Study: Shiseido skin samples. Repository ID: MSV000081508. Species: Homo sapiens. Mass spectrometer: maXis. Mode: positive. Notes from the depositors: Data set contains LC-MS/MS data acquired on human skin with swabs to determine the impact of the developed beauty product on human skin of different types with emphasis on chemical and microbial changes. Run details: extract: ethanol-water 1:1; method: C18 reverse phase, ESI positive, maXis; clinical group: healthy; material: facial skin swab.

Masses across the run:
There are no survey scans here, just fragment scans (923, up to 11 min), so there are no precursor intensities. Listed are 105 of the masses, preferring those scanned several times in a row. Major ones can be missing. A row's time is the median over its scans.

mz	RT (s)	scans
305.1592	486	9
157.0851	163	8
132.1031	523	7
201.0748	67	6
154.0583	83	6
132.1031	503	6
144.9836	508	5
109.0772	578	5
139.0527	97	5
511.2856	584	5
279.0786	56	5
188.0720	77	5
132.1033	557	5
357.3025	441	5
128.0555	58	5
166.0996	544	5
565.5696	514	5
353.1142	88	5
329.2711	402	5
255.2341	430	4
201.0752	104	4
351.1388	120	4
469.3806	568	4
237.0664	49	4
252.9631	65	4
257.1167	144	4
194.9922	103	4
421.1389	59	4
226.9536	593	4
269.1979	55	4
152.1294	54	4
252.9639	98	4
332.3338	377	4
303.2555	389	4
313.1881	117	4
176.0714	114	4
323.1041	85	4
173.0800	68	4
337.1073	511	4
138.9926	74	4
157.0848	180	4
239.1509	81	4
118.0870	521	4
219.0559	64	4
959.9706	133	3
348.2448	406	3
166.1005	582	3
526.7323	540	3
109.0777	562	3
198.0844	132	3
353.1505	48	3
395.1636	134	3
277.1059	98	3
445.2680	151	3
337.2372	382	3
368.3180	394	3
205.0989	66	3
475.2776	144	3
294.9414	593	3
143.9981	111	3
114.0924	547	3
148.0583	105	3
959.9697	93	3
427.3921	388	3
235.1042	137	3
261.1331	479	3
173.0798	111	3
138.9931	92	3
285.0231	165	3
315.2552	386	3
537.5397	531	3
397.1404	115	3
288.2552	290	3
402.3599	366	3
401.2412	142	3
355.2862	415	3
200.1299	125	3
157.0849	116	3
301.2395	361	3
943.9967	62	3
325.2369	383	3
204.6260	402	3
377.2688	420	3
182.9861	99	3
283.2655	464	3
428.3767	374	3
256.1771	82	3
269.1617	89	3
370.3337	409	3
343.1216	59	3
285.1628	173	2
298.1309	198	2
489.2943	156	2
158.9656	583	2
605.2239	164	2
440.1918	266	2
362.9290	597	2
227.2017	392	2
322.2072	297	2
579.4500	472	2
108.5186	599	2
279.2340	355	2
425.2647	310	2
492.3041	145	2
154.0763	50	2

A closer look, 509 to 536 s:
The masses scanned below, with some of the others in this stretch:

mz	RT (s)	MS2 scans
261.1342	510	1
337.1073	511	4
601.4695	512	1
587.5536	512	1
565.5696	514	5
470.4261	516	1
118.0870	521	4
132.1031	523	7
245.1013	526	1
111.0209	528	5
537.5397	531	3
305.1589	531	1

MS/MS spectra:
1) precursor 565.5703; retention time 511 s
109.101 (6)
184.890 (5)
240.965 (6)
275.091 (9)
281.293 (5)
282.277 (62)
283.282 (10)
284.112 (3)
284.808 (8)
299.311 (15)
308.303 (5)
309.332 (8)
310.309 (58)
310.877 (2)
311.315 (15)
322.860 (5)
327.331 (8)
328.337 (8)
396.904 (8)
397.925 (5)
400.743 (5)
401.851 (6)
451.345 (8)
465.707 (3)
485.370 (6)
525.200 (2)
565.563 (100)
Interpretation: Likely N-[2-(hexadecanoylamino)ethyl]octadecanamide, CCCCCCCCCCCCCCCCCC(=O)NCCNC(=O)CCCCCCCCCCCCCCC or a close isomer (C36H72N2O2, [M+H]+). Class: Fatty Acyls. This scan alone may not settle the call.

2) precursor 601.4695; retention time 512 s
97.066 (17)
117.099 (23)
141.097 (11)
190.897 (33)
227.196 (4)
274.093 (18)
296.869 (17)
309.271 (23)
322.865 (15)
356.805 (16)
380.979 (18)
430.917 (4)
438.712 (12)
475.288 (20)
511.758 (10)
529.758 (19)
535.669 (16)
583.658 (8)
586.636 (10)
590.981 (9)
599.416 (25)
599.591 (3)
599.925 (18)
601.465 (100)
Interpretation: Best ion formula, uncertain: C32H66NaO8+. This ion alone may not settle the call. Much of the strong signal is not assigned to this ion.

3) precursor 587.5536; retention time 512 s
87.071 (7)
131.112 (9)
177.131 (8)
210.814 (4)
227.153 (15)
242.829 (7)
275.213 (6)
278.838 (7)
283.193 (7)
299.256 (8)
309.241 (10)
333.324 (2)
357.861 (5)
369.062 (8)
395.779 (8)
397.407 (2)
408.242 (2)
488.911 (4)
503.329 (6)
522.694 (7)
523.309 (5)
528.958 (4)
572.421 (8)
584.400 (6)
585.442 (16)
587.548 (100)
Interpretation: Appears at about the same time as scan 1, and together they fit one molecule, C36H72N2O2, as [M+H]+ there and [M+Na]+ here. So this ion is probably C36H72N2NaO2+.

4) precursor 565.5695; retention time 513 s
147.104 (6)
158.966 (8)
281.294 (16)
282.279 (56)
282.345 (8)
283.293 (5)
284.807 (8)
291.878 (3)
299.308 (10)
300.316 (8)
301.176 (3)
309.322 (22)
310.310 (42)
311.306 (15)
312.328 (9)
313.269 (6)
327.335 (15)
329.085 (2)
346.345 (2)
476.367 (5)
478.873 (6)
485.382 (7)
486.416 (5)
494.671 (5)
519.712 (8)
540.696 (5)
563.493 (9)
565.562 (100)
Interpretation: Assigned product ions: 327.335 C20H43N2O+, 311.306 C19H39N2O+, 310.310 C20H40NO+, 299.308 C18H39N2O+, 282.279 C18H36NO+, 281.294 C18H37N2+. Best ion formula, uncertain: C36H73N2O2+.
Candidates for C36H72N2O2 [M+H]+, with the chance of each: N-[2-(hexadecanoylamino)ethyl]octadecanamide, CCCCCCCCCCCCCCCCCC(=O)NCCNC(=O)CCCCCCCCCCCCCCC 0.39; none of these 0.61

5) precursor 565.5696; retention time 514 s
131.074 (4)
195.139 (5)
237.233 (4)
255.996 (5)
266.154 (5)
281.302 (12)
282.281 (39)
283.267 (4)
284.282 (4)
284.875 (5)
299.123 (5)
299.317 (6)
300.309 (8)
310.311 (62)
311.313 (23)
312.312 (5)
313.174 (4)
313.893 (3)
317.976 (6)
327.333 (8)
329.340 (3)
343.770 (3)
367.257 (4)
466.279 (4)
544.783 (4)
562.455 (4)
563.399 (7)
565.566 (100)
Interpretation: Tentatively N-[2-(hexadecanoylamino)ethyl]octadecanamide, CCCCCCCCCCCCCCCCCC(=O)NCCNC(=O)CCCCCCCCCCCCCCC or a related isomer (C36H72N2O2, [M+H]+). This scan alone may not settle the call.

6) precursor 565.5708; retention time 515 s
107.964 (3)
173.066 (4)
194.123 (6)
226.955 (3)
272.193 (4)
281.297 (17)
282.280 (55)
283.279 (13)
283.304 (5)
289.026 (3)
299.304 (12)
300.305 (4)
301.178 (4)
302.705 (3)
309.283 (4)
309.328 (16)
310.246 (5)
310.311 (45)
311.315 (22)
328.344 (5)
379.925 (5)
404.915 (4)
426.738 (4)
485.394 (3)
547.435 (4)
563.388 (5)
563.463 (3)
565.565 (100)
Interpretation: Tentatively N-[2-(hexadecanoylamino)ethyl]octadecanamide, CCCCCCCCCCCCCCCCCC(=O)NCCNC(=O)CCCCCCCCCCCCCCC or a related isomer (C36H72N2O2, [M+H]+). This scan alone may not settle the call.

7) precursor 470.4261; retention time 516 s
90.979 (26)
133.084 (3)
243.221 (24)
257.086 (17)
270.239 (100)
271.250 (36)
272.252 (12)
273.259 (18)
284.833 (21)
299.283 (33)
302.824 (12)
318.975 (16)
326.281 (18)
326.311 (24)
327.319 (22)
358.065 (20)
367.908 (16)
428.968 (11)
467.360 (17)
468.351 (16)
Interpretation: Ion formula C28H56NO4+; adduct and structure open. This scan alone may not settle the call. Much of the strong signal is not assigned to this ion.

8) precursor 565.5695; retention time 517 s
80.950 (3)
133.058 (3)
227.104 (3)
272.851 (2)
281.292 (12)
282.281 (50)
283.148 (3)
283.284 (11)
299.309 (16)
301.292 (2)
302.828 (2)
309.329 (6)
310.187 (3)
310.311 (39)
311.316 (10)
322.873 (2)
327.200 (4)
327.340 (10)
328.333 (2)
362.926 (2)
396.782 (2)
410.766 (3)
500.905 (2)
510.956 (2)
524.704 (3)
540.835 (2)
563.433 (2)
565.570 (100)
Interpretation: Assigned ions: 310.311 C20H40NO+, 282.281 C18H36NO+. Likely N-[2-(hexadecanoylamino)ethyl]octadecanamide, CCCCCCCCCCCCCCCCCC(=O)NCCNC(=O)CCCCCCCCCCCCCCC or a close isomer (C36H72N2O2, [M+H]+).

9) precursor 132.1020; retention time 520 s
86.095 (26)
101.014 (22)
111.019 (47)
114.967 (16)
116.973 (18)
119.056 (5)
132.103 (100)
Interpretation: Ion C6H14NO2+, likely [M+H]+ of C6H13NO2; structure open.

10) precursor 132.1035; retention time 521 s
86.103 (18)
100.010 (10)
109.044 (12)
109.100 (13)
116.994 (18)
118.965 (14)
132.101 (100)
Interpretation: Best ion formula, uncertain: C6H14NO2+. This scan alone may not settle the call.

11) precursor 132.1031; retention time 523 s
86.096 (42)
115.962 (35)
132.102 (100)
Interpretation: Ion C6H14NO2+, likely [M+H]+ of C6H13NO2; structure open. Class: Carboxylic acids and derivatives. This scan alone may not settle the call.
Candidates for C6H13NO2 [M+H]+, with the chance of each: Leucine, CC(C)CC(N)C(=O)O 0.48; Isoleucine, CCC(C)C(N)C(=O)O 0.06; none of these 0.46

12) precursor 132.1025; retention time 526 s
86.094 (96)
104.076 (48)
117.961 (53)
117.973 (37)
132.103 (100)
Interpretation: Best ion formula, uncertain: C6H14NO2+.

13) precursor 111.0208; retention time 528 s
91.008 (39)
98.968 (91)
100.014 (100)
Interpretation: Best ion formula, uncertain: C2H8O3P+.

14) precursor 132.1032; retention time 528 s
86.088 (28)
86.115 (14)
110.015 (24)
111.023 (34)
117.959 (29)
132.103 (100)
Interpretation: Best ion formula, uncertain: C6H14NO2+.

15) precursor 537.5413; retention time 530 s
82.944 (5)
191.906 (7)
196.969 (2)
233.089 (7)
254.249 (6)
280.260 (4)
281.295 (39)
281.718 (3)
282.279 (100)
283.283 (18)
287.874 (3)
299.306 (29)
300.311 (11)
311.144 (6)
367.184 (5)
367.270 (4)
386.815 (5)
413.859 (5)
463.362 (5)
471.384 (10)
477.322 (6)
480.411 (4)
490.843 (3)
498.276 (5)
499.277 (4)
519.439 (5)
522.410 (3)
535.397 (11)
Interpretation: Assigned product ions: 299.306 C18H39N2O+, 282.279 C18H36NO+, 281.295 C18H37N2+. Tentatively N-[2-(hexadecanoylamino)ethyl]hexadecanamide, CCCCCCCCCCCCCCCC(=O)NCCNC(=O)CCCCCCCCCCCCCCC or a related isomer (C34H68N2O2, [M+H]+). Class: Fatty Acyls.

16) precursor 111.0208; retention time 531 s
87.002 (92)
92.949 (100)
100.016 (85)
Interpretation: Best ion formula, uncertain: C2H8O3P+.

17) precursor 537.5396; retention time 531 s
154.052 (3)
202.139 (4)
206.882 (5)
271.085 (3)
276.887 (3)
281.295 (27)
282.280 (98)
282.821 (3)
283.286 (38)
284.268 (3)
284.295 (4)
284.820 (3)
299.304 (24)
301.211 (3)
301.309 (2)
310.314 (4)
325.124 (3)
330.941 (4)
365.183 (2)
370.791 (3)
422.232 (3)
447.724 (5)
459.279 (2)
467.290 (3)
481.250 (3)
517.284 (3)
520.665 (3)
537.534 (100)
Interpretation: Tentatively N-[2-(hexadecanoylamino)ethyl]hexadecanamide, CCCCCCCCCCCCCCCC(=O)NCCNC(=O)CCCCCCCCCCCCCCC or a related isomer (C34H68N2O2, [M+H]+). Class: Fatty Acyls.

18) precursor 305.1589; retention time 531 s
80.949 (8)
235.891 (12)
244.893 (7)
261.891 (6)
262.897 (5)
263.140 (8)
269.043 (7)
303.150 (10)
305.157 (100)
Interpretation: Best ion formula, uncertain: C12H26NaO7+. This ion alone may not settle the call.

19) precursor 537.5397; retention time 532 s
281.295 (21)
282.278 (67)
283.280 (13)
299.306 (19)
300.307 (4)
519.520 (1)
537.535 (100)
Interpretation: Fragments: 299.306 C18H39N2O+, 282.278 C18H36NO+, 281.295 C18H37N2+. Tentatively N-[2-(hexadecanoylamino)ethyl]hexadecanamide, CCCCCCCCCCCCCCCC(=O)NCCNC(=O)CCCCCCCCCCCCCCC or a related isomer (C34H68N2O2, [M+H]+). Class: Fatty Acyls.

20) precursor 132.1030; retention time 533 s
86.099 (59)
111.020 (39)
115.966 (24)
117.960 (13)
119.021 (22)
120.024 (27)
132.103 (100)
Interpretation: Ion formula C6H14NO2+; adduct and structure open. This scan alone may not settle the call.

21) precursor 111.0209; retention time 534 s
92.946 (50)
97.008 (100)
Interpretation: Best ion formula, uncertain: C2H8O3P+. This scan alone may not settle the call.

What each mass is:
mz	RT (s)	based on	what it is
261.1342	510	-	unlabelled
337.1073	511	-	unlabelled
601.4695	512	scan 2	tentatively C32H66NaO8+ (the spectrum may be mixed)
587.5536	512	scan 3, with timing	probably [M+Na]+ of the molecule that gives 565.5696 (likely N-[2-(hexadecanoylamino)ethyl]octadecanamide or an isomer), usually a lab contaminant
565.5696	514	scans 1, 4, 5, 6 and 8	likely N-[2-(hexadecanoylamino)ethyl]octadecanamide or an isomer, C36H72N2O2 [M+H]+, usually a lab contaminant
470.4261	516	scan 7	probably C28H56NO4+ (the spectrum may be mixed)
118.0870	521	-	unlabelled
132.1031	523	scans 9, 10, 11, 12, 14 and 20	probably C6H13NO2 [M+H]+
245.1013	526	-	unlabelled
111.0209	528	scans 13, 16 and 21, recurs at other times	tentatively C2H8O3P+ (perhaps background, or a peak's tail)
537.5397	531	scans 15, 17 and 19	tentatively N-[2-(hexadecanoylamino)ethyl]hexadecanamide or an isomer, C34H68N2O2 [M+H]+, usually a lab contaminant
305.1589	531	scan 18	tentatively C12H26NaO7+

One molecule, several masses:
- At 514 s, 2 masses probably come from one molecule, likely N-[2-(hexadecanoylamino)ethyl]octadecanamide or an isomer (C36H72N2O2), usually a lab contaminant: 565.5696 [M+H]+ and 587.5536 [M+Na]+.